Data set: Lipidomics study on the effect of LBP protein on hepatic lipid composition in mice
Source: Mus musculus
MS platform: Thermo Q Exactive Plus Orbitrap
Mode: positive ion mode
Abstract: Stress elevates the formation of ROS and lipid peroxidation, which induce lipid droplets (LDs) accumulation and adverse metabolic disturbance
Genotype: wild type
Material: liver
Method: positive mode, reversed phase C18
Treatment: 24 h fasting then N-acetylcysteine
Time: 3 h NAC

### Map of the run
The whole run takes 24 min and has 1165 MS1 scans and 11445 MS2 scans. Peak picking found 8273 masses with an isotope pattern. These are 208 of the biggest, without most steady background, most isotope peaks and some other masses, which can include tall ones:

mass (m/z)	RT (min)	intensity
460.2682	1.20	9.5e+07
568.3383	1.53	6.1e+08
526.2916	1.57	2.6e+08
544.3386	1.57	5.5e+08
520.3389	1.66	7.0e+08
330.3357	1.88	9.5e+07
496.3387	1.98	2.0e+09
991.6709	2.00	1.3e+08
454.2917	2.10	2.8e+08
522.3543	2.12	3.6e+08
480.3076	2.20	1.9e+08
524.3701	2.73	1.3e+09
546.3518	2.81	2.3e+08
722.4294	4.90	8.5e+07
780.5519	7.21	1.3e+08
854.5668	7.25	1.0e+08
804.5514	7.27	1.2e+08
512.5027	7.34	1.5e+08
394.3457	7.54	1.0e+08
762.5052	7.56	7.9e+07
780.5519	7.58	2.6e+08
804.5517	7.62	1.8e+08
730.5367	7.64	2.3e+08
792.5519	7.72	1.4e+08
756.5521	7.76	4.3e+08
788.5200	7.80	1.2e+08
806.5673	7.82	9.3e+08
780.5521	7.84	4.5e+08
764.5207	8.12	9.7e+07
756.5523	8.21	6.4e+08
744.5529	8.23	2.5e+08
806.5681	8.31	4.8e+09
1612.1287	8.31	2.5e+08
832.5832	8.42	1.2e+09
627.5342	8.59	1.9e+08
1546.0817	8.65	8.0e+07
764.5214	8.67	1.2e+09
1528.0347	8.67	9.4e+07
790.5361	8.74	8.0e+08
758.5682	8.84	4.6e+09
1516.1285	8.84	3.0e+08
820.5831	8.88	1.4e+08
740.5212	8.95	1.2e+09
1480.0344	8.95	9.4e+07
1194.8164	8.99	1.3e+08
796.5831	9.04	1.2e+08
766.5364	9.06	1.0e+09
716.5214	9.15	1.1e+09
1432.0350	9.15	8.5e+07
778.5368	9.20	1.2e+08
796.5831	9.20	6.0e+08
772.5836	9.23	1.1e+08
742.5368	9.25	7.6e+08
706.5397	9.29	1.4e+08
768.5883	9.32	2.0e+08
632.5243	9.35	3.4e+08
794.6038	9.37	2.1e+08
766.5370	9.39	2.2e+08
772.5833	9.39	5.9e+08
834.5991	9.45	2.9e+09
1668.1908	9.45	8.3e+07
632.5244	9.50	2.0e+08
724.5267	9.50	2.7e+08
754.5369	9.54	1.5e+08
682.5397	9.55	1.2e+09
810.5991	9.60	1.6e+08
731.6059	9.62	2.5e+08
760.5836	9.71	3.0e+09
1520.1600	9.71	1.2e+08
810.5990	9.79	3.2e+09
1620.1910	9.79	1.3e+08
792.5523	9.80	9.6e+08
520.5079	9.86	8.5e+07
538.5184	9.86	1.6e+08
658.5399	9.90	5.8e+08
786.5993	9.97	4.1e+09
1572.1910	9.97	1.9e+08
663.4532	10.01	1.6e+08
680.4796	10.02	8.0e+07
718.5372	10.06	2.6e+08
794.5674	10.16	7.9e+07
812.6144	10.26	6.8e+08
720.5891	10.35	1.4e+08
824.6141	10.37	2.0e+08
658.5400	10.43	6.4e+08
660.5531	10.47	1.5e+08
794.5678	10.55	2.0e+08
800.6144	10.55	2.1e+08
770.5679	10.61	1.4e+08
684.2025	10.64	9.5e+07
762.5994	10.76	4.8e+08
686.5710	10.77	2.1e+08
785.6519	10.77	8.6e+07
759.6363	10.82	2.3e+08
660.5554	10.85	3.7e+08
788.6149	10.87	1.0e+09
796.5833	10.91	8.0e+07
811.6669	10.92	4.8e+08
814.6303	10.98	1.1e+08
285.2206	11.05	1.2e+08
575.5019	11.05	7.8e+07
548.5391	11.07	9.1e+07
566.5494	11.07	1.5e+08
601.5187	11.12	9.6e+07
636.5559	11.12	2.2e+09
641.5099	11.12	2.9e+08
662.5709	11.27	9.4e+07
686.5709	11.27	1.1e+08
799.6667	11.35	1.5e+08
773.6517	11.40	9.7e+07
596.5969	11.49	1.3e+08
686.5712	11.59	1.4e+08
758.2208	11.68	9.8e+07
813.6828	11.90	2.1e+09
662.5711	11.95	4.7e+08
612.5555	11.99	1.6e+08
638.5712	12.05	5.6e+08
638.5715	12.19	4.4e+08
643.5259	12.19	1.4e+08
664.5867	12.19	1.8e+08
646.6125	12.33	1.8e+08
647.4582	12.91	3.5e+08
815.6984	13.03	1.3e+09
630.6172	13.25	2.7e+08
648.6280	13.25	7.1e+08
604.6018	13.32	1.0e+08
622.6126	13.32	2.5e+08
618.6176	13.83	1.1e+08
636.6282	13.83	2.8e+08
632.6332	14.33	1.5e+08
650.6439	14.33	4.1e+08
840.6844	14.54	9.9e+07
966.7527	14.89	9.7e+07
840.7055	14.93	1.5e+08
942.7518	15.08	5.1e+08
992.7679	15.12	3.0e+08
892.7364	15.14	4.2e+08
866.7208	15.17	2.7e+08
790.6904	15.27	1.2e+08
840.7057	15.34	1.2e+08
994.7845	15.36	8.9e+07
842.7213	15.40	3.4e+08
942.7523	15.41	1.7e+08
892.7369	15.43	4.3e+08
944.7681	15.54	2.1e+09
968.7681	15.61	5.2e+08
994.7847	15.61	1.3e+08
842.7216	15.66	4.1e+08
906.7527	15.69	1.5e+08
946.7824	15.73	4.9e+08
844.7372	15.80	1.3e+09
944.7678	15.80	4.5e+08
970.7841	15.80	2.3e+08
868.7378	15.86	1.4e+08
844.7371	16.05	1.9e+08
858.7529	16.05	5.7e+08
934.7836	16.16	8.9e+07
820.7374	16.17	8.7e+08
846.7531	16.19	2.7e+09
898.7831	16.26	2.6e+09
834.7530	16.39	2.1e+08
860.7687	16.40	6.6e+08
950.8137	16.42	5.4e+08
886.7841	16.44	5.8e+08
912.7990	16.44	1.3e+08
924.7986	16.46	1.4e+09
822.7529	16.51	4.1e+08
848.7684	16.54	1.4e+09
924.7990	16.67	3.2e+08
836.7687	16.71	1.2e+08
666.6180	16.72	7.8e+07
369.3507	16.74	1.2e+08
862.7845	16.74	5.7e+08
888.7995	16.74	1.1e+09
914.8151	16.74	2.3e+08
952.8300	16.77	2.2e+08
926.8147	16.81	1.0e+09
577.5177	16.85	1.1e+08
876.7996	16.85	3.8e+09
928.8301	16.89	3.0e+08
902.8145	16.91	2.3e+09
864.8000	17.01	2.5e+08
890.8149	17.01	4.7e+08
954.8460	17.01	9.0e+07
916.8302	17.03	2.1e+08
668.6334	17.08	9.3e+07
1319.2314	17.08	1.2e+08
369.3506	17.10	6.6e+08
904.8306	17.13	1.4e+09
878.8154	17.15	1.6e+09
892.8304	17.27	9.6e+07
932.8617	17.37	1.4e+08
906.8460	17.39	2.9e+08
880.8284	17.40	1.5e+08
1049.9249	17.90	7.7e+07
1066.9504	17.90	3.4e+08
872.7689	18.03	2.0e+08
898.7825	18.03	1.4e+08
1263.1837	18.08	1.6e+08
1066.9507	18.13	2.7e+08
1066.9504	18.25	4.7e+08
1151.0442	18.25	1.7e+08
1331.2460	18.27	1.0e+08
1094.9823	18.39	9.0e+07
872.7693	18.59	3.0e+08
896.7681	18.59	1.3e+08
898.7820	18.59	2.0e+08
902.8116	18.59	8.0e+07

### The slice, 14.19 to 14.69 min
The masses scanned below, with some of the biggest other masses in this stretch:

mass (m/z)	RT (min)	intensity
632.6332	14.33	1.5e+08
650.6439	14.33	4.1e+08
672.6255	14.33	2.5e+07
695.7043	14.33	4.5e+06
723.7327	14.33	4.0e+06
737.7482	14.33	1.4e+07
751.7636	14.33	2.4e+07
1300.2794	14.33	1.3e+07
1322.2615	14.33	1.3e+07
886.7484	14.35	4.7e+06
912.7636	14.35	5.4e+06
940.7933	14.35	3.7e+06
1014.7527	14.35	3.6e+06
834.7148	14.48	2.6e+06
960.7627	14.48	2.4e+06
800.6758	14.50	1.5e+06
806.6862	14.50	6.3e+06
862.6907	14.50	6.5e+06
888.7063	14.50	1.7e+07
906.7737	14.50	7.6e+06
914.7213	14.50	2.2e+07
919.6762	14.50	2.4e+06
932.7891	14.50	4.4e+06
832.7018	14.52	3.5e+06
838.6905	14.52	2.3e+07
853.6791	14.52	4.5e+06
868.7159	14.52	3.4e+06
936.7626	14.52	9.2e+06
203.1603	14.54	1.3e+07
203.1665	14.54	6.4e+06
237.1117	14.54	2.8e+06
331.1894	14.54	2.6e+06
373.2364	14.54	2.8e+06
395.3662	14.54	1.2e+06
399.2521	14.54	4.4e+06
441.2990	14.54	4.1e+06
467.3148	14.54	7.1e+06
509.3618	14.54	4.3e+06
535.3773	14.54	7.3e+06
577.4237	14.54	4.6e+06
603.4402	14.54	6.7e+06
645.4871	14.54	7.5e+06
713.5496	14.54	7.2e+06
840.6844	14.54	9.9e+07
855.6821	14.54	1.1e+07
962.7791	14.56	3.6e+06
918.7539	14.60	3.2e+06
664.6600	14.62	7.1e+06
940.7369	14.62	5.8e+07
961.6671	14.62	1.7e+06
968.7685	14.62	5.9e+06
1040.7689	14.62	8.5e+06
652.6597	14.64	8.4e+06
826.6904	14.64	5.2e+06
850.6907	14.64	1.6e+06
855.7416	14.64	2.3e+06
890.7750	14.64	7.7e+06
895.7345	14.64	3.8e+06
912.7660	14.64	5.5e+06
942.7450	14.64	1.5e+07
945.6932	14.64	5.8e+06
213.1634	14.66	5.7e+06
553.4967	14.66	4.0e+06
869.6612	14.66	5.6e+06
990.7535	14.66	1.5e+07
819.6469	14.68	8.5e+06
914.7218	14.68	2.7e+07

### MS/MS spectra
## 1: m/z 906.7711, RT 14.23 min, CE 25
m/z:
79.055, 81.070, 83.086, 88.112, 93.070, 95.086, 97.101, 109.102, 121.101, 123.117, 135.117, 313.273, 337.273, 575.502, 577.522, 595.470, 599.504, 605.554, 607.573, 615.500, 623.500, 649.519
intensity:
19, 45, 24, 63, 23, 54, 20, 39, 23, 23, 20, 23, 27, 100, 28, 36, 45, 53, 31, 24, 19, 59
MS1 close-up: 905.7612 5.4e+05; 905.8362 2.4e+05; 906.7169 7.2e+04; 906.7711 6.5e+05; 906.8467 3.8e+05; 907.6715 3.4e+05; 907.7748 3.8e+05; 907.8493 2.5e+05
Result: Tentative composition C55H104NO8+. Estimated probability 0.72.
Annotated peaks:
- 79.055 = C6H7+
- 81.070 = C6H9+
- 83.086 = C6H11+
- 93.070 = C7H9+
- 95.086 = C7H11+
- 97.101 = C7H13+
- 109.102 = C8H13+
- 121.101 = C9H13+
- 123.117 = C9H15+
- 135.117 = C10H15+
- 577.522 = C37H69O4+
- 605.554 = C39H73O4+

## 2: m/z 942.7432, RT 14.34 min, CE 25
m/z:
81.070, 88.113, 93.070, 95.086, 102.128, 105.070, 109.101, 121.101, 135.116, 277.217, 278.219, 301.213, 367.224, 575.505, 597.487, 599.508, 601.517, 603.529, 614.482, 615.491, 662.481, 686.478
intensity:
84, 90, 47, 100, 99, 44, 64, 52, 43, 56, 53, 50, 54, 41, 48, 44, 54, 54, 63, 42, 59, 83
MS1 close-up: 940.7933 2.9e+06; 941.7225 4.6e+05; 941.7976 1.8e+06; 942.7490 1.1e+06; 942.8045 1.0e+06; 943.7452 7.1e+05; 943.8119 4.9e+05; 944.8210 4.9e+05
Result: Tentative composition C61H98NO6+. What was isolated is the M+2 isotope of that ion. Estimated probability 0.88.

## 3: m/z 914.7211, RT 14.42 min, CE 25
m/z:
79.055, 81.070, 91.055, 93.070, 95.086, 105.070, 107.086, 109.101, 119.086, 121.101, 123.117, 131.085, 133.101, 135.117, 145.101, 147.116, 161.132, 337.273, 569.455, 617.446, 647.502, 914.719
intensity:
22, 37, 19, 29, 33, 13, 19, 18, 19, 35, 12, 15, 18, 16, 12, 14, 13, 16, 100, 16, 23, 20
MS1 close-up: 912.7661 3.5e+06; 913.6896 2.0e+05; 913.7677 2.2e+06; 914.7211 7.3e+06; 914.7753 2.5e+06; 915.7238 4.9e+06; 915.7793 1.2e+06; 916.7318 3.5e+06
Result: Tentative composition C57H97NNaO6+. This ion alone may not settle the call. Estimated probability 0.79.
Annotated peaks:
- 79.055 = C6H7+
- 81.070 = C6H9+
- 91.055 = C7H7+
- 93.070 = C7H9+
- 95.086 = C7H11+
- 105.070 = C8H9+
- 107.086 = C8H11+
- 109.101 = C8H13+
- 119.086 = C9H11+
- 121.101 = C9H13+
- 123.117 = C9H15+
- 131.085 = C10H11+
- 133.101 = C10H13+
- 135.117 = C10H15+
- 145.101 = C11H13+
- 147.116 = C11H15+
- 161.132 = C12H17+
- 914.719 = C57H97NNaO6+ precursor

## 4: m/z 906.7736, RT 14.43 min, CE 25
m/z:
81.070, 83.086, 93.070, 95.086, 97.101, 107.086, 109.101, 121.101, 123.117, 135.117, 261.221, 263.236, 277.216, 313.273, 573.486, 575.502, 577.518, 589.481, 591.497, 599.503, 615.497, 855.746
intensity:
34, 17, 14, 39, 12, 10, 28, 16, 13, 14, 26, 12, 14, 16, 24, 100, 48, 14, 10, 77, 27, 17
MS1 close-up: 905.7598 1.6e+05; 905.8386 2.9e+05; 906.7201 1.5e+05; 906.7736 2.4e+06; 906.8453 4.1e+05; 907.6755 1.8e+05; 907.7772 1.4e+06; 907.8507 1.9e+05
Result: Ion C55H104NO8+, likely [M+NH4]+ of C55H100O8; structure open. Estimated probability 0.72.
Annotated peaks:
- 81.070 = C6H9+
- 83.086 = C6H11+
- 93.070 = C7H9+
- 95.086 = C7H11+
- 97.101 = C7H13+
- 107.086 = C8H11+
- 109.101 = C8H13+
- 121.101 = C9H13+
- 123.117 = C9H15+
- 135.117 = C10H15+
- 261.221 = C18H29O+
- 277.216 = C18H29O2+
- 575.502 = C37H67O4+
- 577.518 = C37H69O4+
- 589.481 = C37H65O5+

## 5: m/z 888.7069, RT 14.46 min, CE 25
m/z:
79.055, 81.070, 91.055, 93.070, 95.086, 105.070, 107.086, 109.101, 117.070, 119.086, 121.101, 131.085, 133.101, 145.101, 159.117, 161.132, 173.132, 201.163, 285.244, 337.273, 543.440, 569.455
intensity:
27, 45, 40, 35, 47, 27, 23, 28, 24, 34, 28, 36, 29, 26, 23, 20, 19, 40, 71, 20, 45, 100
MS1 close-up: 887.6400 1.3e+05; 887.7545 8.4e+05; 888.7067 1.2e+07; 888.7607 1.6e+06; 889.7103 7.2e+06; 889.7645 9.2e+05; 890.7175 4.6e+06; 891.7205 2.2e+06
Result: Level 3: TG 54:10 | C57H90O6 | [M+NH4]+. Sum composition; the individual chains are not resolved.
Annotated peaks:
- 79.055 = C6H7+
- 81.070 = C6H9+
- 91.055 = C7H7+
- 93.070 = C7H9+
- 95.086 = C7H11+
- 105.070 = C8H9+
- 107.086 = C8H11+
- 109.101 = C8H13+
- 117.070 = C9H9+
- 119.086 = C9H11+
- 121.101 = C9H13+
- 131.085 = C10H11+
- 133.101 = C10H13+
- 145.101 = C11H13+
- 159.117 = C12H15+
- 161.132 = C12H17+
- 173.132 = C13H17+
- 201.163 = C15H21+
- 285.244 = C17H33O3+
- 337.273 = C21H37O3+
- 543.440 = C35H59O4+
- 569.455 = C37H61O4+

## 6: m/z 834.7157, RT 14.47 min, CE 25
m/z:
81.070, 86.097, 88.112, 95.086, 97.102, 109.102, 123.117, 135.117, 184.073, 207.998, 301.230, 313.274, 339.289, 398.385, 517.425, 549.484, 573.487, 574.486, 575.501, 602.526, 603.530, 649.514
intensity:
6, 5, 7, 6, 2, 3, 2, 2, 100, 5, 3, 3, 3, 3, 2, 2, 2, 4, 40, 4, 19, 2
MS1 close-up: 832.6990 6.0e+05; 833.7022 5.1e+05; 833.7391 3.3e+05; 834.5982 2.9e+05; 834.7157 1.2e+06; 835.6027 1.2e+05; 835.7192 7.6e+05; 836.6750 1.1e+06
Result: Low-mass fragments fit 95.086 C7H11+, 88.112 C5H14N+, 86.097 C5H12N+, 81.070 C6H9+.

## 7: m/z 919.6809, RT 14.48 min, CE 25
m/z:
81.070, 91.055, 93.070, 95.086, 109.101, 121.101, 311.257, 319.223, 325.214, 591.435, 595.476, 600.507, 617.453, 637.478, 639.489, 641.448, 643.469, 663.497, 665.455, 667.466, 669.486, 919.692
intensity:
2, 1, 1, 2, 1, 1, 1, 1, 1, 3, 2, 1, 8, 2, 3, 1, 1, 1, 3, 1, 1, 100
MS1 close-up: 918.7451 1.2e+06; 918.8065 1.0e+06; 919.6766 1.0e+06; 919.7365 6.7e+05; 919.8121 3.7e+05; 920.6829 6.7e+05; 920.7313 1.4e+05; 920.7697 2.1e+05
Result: Tentative composition C59H92NaO6+. The spectrum may be mixed.
Annotated peaks:
- 81.070 = C6H9+
- 91.055 = C7H7+
- 93.070 = C7H9+
- 95.086 = C7H11+
- 109.101 = C8H13+
- 121.101 = C9H13+
- 311.257 = C17H36NaO3+
- 325.214 = C20H30NaO2+
- 595.476 = C39H63O4+
- 617.453 = C39H62NaO4+
- 643.469 = C41H64NaO4+
- 665.455 = C43H62NaO4+
- 669.486 = C43H66NaO4+

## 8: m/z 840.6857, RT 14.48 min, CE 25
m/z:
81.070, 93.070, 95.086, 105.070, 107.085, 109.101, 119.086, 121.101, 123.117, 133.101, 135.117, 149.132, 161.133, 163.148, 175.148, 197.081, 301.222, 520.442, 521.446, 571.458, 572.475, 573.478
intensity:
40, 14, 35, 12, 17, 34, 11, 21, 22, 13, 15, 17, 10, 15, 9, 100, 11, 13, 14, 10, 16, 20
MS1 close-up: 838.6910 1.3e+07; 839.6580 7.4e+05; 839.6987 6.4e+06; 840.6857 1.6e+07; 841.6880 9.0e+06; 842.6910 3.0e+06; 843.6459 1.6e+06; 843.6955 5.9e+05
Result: Low-mass fragments fit 163.148 C12H19+, 161.133 C12H17+, 149.132 C11H17+, 135.117 C10H15+, 133.101 C10H13+, 123.117 C9H15+, 121.101 C9H13+, 119.086 C9H11+, 109.101 C8H13+, 107.085 C8H11+, 105.070 C8H9+, 95.086 C7H11+, 93.070 C7H9+, 81.070 C6H9+.

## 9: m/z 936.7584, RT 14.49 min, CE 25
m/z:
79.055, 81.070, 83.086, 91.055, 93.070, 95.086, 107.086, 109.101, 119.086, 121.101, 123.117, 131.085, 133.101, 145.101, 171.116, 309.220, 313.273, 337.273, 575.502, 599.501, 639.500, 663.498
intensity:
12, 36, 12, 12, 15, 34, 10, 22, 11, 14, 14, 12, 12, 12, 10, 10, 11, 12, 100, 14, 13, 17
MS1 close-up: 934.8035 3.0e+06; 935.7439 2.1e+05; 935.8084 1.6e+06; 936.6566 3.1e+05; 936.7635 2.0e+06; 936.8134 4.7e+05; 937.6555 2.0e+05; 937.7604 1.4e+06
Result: Tentative composition C59H102NO7+. Estimated probability 0.59.
Annotated peaks:
- 79.055 = C6H7+
- 81.070 = C6H9+
- 83.086 = C6H11+
- 91.055 = C7H7+
- 93.070 = C7H9+
- 95.086 = C7H11+
- 107.086 = C8H11+
- 109.101 = C8H13+
- 119.086 = C9H11+
- 121.101 = C9H13+
- 123.117 = C9H15+
- 131.085 = C10H11+
- 133.101 = C10H13+
- 145.101 = C11H13+
- 171.116 = C13H15+
- 313.273 = C19H37O3+
- 337.273 = C21H37O3+
- 575.502 = C37H67O4+
- 639.500 = C41H67O5+
- 663.498 = C43H67O5+

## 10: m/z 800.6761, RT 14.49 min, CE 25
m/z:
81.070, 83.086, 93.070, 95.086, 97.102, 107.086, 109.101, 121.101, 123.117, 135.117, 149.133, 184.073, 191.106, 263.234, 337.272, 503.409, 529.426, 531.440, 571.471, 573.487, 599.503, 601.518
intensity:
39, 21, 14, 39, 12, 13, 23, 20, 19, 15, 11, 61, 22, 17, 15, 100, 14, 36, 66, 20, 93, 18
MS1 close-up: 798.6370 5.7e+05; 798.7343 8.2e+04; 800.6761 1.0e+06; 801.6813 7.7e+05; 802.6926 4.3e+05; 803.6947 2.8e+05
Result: The ion is best explained as C50H90NO6+.
Annotated peaks:
- 81.070 = C6H9+
- 83.086 = C6H11+
- 93.070 = C7H9+
- 95.086 = C7H11+
- 97.102 = C7H13+
- 107.086 = C8H11+
- 109.101 = C8H13+
- 121.101 = C9H13+
- 123.117 = C9H15+
- 135.117 = C10H15+
- 149.133 = C11H17+
- 191.106 = C12H15O2+
- 503.409 = C32H55O4+
- 529.426 = C34H57O4+
- 531.440 = C34H59O4+
- 571.471 = C37H63O4+
- 573.487 = C37H65O4+
- 599.503 = C39H67O4+
- 601.518 = C39H69O4+

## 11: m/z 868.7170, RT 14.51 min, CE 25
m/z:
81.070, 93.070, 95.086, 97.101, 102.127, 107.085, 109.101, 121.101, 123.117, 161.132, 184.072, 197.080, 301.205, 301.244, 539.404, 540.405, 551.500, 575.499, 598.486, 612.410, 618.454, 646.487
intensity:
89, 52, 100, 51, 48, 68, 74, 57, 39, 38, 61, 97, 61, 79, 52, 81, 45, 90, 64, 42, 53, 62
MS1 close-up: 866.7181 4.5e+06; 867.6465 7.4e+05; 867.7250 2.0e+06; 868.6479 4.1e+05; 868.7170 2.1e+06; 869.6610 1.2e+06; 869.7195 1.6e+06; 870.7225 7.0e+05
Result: Formula only (level 4): ion C51H99NO7P+; adduct uncertain.
Annotated peaks:
- 81.070 = C6H9+
- 93.070 = C7H9+
- 95.086 = C7H11+
- 97.101 = C7H13+
- 102.127 = C6H16N+
- 107.085 = C8H11+
- 109.101 = C8H13+
- 121.101 = C9H13+
- 123.117 = C9H15+
- 161.132 = C12H17+
- 301.205 = C19H27NO2+•
- 540.405 = C27H59NO7P+

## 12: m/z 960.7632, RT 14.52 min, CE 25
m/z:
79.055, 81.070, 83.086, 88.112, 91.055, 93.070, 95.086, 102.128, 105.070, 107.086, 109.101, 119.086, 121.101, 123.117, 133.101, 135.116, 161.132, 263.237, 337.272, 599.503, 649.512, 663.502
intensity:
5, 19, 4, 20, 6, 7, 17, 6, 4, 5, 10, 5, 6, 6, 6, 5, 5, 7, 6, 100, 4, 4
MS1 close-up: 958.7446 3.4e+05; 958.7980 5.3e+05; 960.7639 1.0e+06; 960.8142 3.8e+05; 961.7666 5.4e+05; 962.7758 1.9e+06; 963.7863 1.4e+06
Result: Tentative composition C61H102NO7+. Estimated probability 0.84.
Annotated peaks:
- 79.055 = C6H7+
- 81.070 = C6H9+
- 91.055 = C7H7+
- 93.070 = C7H9+
- 95.086 = C7H11+
- 105.070 = C8H9+
- 107.086 = C8H11+
- 109.101 = C8H13+
- 119.086 = C9H11+
- 121.101 = C9H13+
- 123.117 = C9H15+
- 133.101 = C10H13+
- 135.116 = C10H15+
- 161.132 = C12H17+
- 263.237 = C18H31O+
- 599.503 = C39H67O4+

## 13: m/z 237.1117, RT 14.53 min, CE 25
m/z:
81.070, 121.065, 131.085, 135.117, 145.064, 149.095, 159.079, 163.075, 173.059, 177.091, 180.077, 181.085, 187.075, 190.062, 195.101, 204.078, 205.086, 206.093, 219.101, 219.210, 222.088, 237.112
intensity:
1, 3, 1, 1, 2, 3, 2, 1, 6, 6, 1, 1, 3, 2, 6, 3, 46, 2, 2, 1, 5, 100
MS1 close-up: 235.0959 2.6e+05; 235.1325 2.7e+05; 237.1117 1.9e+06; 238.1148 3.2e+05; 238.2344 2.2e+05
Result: The ion is C13H17O4+. Estimated probability 1.00. Class: Benzopyrans.
Annotated peaks:
- 121.065 = C8H9O+
- 173.059 = C11H9O2+
- 177.091 = C11H13O2+ (C2H4O2 lost)
- 187.075 = C12H11O2+
- 195.101 = C11H15O3+ (C2H2O lost)
- 205.086 = C12H13O3+ (CH4O lost)
- 237.112 = C13H17O4+ precursor

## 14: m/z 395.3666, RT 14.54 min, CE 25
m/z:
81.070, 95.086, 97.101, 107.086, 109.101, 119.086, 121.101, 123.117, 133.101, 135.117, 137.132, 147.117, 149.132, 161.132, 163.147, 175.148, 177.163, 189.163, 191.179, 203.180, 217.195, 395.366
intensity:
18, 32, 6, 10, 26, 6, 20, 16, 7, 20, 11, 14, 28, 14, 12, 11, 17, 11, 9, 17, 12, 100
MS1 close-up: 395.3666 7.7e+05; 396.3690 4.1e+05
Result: The ion is C29H47+. Estimated probability 0.99. Class: Steroids and steroid derivatives.
Annotated peaks:
- 81.070 = C6H9+
- 95.086 = C7H11+
- 97.101 = C7H13+
- 107.086 = C8H11+
- 109.101 = C8H13+
- 119.086 = C9H11+
- 121.101 = C9H13+
- 123.117 = C9H15+
- 133.101 = C10H13+
- 135.117 = C10H15+
- 137.132 = C10H17+
- 147.117 = C11H15+
- 149.132 = C11H17+
- 161.132 = C12H17+
- 175.148 = C13H19+
- 189.163 = C14H21+
- 191.179 = C14H23+
- 203.180 = C15H23+
- 217.195 = C16H25+
- 395.366 = C29H47+ precursor

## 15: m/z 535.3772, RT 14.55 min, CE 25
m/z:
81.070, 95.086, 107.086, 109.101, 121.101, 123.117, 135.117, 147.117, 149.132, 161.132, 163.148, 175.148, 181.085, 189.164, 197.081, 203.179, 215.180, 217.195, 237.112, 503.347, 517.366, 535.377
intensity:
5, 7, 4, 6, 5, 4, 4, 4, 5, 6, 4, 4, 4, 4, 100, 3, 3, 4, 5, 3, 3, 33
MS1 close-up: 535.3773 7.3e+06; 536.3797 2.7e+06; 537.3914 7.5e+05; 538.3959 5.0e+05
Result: Tentative composition C35H51O4+. Estimated probability 0.69.
Annotated peaks:
- 81.070 = C6H9+
- 95.086 = C7H11+
- 109.101 = C8H13+
- 121.101 = C9H13+
- 123.117 = C9H15+
- 135.117 = C10H15+
- 147.117 = C11H15+
- 149.132 = C11H17+
- 161.132 = C12H17+
- 163.148 = C12H19+
- 175.148 = C13H19+
- 181.085 = C10H13O3+
- 189.164 = C14H21+
- 197.081 = C10H13O4+
- 237.112 = C13H17O4+
- 535.377 = C35H51O4+ precursor

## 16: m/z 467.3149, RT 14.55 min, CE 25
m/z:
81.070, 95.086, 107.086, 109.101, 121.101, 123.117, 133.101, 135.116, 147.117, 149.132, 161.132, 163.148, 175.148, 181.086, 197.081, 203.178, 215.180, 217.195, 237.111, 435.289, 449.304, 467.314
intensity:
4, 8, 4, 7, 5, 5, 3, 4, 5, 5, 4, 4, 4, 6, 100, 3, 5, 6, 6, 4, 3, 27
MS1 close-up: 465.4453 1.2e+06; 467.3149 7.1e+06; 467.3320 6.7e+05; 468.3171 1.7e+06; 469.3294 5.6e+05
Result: The ion is C30H43O4+. Estimated probability 0.90.
Annotated peaks:
- 95.086 = C7H11+
- 107.086 = C8H11+
- 109.101 = C8H13+
- 121.101 = C9H13+
- 123.117 = C9H15+
- 135.116 = C10H15+
- 147.117 = C11H15+
- 149.132 = C11H17+
- 161.132 = C12H17+
- 163.148 = C12H19+
- 181.086 = C10H13O3+
- 197.081 = C10H13O4+
- 215.180 = C16H23+
- 217.195 = C16H25+
- 435.289 = C29H39O3+ (CH4O lost)
- 467.314 = C30H43O4+ precursor

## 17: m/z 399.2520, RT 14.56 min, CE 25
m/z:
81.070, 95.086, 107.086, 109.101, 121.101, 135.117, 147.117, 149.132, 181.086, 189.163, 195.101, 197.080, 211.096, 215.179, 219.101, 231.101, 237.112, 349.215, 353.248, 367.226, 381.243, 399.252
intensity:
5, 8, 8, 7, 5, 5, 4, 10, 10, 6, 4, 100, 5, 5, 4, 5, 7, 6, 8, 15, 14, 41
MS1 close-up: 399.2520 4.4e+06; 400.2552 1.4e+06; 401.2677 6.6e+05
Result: The ion is C25H35O4+. Estimated probability 0.98.
Annotated peaks:
- 81.070 = C6H9+
- 95.086 = C7H11+
- 107.086 = C8H11+
- 109.101 = C8H13+
- 121.101 = C9H13+
- 135.117 = C10H15+
- 147.117 = C11H15+
- 149.132 = C11H17+
- 181.086 = C10H13O3+
- 189.163 = C14H21+
- 197.080 = C10H13O4+
- 211.096 = C11H15O4+
- 219.101 = C13H15O3+
- 231.101 = C14H15O3+
- 237.112 = C13H17O4+
- 353.248 = C24H33O2+ (CH2O2 lost)
- 381.243 = C25H33O3+ (H2O lost)
- 399.252 = C25H35O4+ precursor

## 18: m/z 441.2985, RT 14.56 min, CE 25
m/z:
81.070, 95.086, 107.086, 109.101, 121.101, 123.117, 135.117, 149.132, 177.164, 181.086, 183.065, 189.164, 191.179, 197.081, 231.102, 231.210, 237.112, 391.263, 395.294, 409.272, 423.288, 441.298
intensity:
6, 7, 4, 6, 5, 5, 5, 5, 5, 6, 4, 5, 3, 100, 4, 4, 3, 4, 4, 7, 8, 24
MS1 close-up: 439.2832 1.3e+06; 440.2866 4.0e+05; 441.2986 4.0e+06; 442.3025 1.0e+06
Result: Tentative composition C28H41O4+. Estimated probability 0.89.
Annotated peaks:
- 81.070 = C6H9+
- 95.086 = C7H11+
- 109.101 = C8H13+
- 121.101 = C9H13+
- 123.117 = C9H15+
- 135.117 = C10H15+
- 149.132 = C11H17+
- 177.164 = C13H21+
- 181.086 = C10H13O3+
- 189.164 = C14H21+
- 197.081 = C10H13O4+
- 395.294 = C27H39O2+ (CH2O2 lost)
- 441.298 = C28H41O4+ precursor

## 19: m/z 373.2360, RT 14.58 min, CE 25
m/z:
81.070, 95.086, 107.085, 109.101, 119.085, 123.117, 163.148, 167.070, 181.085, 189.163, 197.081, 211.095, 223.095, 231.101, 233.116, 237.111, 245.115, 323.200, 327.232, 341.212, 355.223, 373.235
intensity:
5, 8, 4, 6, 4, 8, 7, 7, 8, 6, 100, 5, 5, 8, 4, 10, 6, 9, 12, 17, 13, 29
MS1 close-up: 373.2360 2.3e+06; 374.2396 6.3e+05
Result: The ion is C23H33O4+. Estimated probability 0.98.
Annotated peaks:
- 81.070 = C6H9+
- 95.086 = C7H11+
- 107.085 = C8H11+
- 109.101 = C8H13+
- 119.085 = C9H11+
- 123.117 = C9H15+
- 163.148 = C12H19+
- 167.070 = C9H11O3+
- 189.163 = C14H21+
- 197.081 = C10H13O4+
- 323.200 = C22H27O2+
- 327.232 = C22H31O2+ (CH2O2 lost)
- 341.212 = C22H29O3+ (CH4O lost)
- 373.235 = C23H33O4+ precursor
Chance of each structure for C23H32O4 [M+H]+:
- Metachromin T, COc1cc(OC)c2c(c1O)C=CC(C)(CCC1(C)CCC=C(C)C1C)O2, p=5%
- CC=C(CC1=C(C)C(=O)C(OC)=C(OC)C1=O)CC(C)(C)CC=C1CC1C, p=4%
- COC1=CC(=O)C(OC)=C(CC2(C)C(C)CCC3(C)C(C)=CCCC32)C1=O, p=3%
- not listed, p=88%

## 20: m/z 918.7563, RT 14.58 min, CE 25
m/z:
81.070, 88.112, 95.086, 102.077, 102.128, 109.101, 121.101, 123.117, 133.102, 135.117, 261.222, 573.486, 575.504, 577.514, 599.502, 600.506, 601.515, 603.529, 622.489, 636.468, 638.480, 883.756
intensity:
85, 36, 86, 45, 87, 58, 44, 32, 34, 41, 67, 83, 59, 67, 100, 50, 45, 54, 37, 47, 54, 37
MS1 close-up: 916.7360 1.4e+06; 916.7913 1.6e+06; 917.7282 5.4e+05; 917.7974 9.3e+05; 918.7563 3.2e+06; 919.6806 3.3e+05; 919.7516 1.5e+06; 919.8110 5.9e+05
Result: Tentative composition C59H100NO6+. This scan alone may not settle the call. Estimated probability 0.82.
Annotated peaks:
- 81.070 = C6H9+
- 95.086 = C7H11+
- 109.101 = C8H13+
- 121.101 = C9H13+
- 123.117 = C9H15+
- 133.102 = C10H13+
- 135.117 = C10H15+
- 261.222 = C18H29O+
- 575.504 = C37H67O4+
- 599.502 = C39H67O4+
- 638.480 = C40H64NO5+

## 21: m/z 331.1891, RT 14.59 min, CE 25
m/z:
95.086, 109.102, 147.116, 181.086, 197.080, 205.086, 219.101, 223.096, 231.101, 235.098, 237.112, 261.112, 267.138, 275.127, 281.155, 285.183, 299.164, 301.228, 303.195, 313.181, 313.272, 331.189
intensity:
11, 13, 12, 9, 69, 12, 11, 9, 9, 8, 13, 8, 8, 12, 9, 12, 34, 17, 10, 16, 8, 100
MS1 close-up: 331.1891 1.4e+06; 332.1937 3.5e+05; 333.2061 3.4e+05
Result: The ion is C20H27O4+. Estimated probability 0.99.
Annotated peaks:
- 95.086 = C7H11+
- 109.102 = C8H13+
- 147.116 = C11H15+
- 181.086 = C10H13O3+
- 197.080 = C10H13O4+
- 205.086 = C12H13O3+
- 219.101 = C13H15O3+
- 223.096 = C12H15O4+
- 231.101 = C14H15O3+
- 235.098 = C13H15O4+ (C7H12 lost)
- 237.112 = C13H17O4+ (C7H10 lost)
- 261.112 = C15H17O4+ (C5H10 lost)
- 267.138 = C18H19O2+
- 281.155 = C19H21O2+
- 299.164 = C19H23O3+ (CH4O lost)
- 303.195 = C19H27O3+ (CO lost)
- 313.181 = C20H25O3+ (H2O lost)
- 331.189 = C20H27O4+ precursor

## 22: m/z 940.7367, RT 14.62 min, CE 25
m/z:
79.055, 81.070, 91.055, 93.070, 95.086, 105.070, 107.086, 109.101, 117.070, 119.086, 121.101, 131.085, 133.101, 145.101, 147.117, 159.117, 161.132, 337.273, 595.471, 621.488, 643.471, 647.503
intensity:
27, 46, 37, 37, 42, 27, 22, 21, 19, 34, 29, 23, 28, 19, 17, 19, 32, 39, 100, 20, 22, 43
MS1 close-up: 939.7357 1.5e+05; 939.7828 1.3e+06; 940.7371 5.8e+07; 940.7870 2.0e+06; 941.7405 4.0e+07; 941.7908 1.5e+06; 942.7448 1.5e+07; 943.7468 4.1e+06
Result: Level 3: TG 58:12 | C61H94O6 | [M+NH4]+. Only the total of carbons and double bonds is known.
Annotated peaks:
- 79.055 = C6H7+
- 81.070 = C6H9+
- 91.055 = C7H7+
- 93.070 = C7H9+
- 95.086 = C7H11+
- 105.070 = C8H9+
- 107.086 = C8H11+
- 109.101 = C8H13+
- 117.070 = C9H9+
- 119.086 = C9H11+
- 121.101 = C9H13+
- 131.085 = C10H11+
- 133.101 = C10H13+
- 145.101 = C11H13+
- 147.117 = C11H15+
- 159.117 = C12H15+
- 161.132 = C12H17+
- 595.471 = C39H63O4+
- 621.488 = C41H65O4+
- 643.471 = C43H63O4+
- 647.503 = C43H67O4+

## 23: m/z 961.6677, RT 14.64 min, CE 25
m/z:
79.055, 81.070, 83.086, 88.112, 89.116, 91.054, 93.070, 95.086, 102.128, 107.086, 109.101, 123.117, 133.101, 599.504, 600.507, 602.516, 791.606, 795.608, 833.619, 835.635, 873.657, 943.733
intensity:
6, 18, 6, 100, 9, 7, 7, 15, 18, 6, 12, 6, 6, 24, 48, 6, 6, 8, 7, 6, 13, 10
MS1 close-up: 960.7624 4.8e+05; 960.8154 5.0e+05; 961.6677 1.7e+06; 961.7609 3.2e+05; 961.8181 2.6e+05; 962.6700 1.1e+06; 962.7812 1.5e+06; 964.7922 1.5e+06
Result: Elutes with scan 22, and together they fit one molecule, C61H94O6, as [M+NH4]+ there and [M+K]+ here. So this ion is probably C61H94KO6+.
Annotated peaks:
- 79.055 = C6H7+
- 81.070 = C6H9+
- 83.086 = C6H11+
- 91.054 = C7H7+
- 93.070 = C7H9+
- 95.086 = C7H11+
- 107.086 = C8H11+
- 109.101 = C8H13+
- 123.117 = C9H15+
- 133.101 = C10H13+
- 599.504 = C39H67O4+
- 600.507 = C41H69K+•
- 795.608 = C52H84KO3+
- 833.619 = C55H86KO3+
- 835.635 = C55H88KO3+
- 873.657 = C58H90KO3+ (C3H4O3 lost)

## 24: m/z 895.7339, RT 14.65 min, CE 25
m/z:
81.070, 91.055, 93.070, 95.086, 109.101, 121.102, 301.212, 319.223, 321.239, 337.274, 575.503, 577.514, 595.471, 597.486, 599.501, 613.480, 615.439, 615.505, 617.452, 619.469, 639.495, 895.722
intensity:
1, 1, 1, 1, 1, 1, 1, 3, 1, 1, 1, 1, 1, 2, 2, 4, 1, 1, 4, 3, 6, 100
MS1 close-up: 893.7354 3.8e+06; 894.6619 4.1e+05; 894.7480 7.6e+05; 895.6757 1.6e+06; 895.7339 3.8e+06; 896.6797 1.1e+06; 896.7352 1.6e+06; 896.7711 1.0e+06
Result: Tentative composition C55H100NaO7+.
Annotated peaks:
- 81.070 = C6H9+
- 91.055 = C7H7+
- 93.070 = C7H9+
- 95.086 = C7H11+
- 109.101 = C8H13+
- 121.102 = C9H13+
- 595.471 = C37H64NaO4+
- 597.486 = C37H66NaO4+
- 599.501 = C37H68NaO4+
- 613.480 = C37H66NaO5+
- 639.495 = C39H68NaO5+

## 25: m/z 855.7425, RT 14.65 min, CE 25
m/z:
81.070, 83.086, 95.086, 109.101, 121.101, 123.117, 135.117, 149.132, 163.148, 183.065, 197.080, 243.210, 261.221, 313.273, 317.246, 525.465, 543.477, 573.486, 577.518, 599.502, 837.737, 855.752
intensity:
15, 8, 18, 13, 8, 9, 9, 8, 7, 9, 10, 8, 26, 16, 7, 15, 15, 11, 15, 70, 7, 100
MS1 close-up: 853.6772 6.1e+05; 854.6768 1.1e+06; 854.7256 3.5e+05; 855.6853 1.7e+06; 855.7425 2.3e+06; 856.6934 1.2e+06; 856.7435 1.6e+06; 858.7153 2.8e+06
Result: Mass differences fit H2O to 837.737. Low-mass fragments fit 149.132 C11H17+, 135.117 C10H15+, 123.117 C9H15+, 121.101 C9H13+, 109.101 C8H13+, 95.086 C7H11+, 83.086 C6H11+, 81.070 C6H9+.

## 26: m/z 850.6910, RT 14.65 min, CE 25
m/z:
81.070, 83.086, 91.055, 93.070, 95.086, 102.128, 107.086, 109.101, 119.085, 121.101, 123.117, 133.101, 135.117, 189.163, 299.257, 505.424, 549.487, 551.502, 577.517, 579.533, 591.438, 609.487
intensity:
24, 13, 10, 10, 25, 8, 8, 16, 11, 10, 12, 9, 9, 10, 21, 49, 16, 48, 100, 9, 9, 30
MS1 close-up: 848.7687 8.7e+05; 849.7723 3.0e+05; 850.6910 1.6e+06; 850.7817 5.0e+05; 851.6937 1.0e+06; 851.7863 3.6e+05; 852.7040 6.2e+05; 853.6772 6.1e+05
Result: triacylglycerol; TG 51:8; C54H88O6; [M+NH4]+. Sum composition; the individual chains are not resolved.
Annotated peaks:
- 81.070 = C6H9+
- 83.086 = C6H11+
- 91.055 = C7H7+
- 93.070 = C7H9+
- 95.086 = C7H11+
- 102.128 = C6H16N+
- 107.086 = C8H11+
- 109.101 = C8H13+
- 119.085 = C9H11+
- 121.101 = C9H13+
- 123.117 = C9H15+
- 133.101 = C10H13+
- 135.117 = C10H15+
- 549.487 = C35H65O4+
- 609.487 = C40H65O4+

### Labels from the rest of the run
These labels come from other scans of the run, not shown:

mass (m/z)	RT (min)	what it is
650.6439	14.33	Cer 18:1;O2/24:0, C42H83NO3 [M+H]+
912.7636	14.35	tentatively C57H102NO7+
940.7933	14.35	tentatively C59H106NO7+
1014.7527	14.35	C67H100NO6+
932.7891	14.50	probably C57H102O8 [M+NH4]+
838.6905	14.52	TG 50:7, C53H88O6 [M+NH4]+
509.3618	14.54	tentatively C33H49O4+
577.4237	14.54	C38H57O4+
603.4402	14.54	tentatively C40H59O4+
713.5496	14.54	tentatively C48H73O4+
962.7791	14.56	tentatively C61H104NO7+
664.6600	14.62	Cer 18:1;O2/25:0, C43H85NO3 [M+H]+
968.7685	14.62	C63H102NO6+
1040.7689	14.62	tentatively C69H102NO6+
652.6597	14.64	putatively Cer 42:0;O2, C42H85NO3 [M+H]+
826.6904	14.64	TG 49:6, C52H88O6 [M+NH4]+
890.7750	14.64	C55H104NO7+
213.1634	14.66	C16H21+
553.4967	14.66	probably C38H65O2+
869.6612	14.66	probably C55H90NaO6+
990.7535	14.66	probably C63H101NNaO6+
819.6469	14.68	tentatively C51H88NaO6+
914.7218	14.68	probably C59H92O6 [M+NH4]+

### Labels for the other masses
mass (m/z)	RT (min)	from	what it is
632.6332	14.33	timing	probably [M+H-H2O]+ of the molecule that gives 650.6439 (Cer 18:1;O2/24:0)
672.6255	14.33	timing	probably [M+Na]+ of the molecule that gives 650.6439 (Cer 18:1;O2/24:0)
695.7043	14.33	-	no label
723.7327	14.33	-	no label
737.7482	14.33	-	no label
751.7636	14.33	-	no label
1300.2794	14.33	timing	probably [2M+H]+ of the molecule that gives 650.6439 (Cer 18:1;O2/24:0)
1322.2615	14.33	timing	probably [2M+Na]+ of the molecule that gives 650.6439 (Cer 18:1;O2/24:0)
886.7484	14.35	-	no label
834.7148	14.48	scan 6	no label
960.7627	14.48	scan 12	tentatively C61H102NO7+
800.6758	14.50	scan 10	C50H90NO6+
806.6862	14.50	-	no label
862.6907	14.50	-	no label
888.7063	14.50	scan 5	TG 54:10, C57H90O6 [M+NH4]+
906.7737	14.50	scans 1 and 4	probably C55H100O8 [M+NH4]+
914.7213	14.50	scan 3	tentatively C57H97NNaO6+
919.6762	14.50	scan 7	tentatively C59H92NaO6+ (the spectrum may be mixed)
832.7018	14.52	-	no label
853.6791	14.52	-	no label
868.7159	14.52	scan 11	C51H99NO7P+
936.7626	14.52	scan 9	tentatively C59H102NO7+
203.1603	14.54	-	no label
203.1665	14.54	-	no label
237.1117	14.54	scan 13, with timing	C13H17O4+, probably an in-source fragment of the molecule that gives 331.1894 (C20H27O4+)
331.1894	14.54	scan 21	C20H27O4+
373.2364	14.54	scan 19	C23H33O4+
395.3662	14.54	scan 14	C29H47+
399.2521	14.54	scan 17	C25H35O4+
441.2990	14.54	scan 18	tentatively C28H41O4+
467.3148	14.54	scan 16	C30H43O4+
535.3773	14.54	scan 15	tentatively C35H51O4+
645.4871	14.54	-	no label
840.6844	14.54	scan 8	no label
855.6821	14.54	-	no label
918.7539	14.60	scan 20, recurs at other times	tentatively C59H100NO6+ (perhaps background, or a peak's tail)
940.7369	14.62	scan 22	TG 58:12, C61H94O6 [M+NH4]+
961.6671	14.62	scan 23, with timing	probably [M+K]+ of the molecule that gives 940.7369 (TG 58:12)
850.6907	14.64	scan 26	TG 51:8, C54H88O6 [M+NH4]+
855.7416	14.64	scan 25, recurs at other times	no label (perhaps background, or a peak's tail)
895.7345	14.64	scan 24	tentatively C55H100NaO7+
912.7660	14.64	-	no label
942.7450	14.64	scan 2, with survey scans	probably an isotope peak of 940.7369
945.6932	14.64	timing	probably [M+Na]+ of the molecule that gives 940.7369 (TG 58:12)

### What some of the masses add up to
- At 14.33 min, 5 masses probably come from one molecule, Cer 18:1;O2/24:0 (C42H83NO3): 650.6439 [M+H]+, 672.6255 [M+Na]+, 632.6332 [M+H-H2O]+, 1300.2794 [2M+H]+ and 1322.2615 [2M+Na]+.
- At 14.62 min, 3 masses probably come from one molecule, TG 58:12 (C61H94O6): 940.7369 [M+NH4]+, 945.6932 [M+Na]+ and 961.6671 [M+K]+.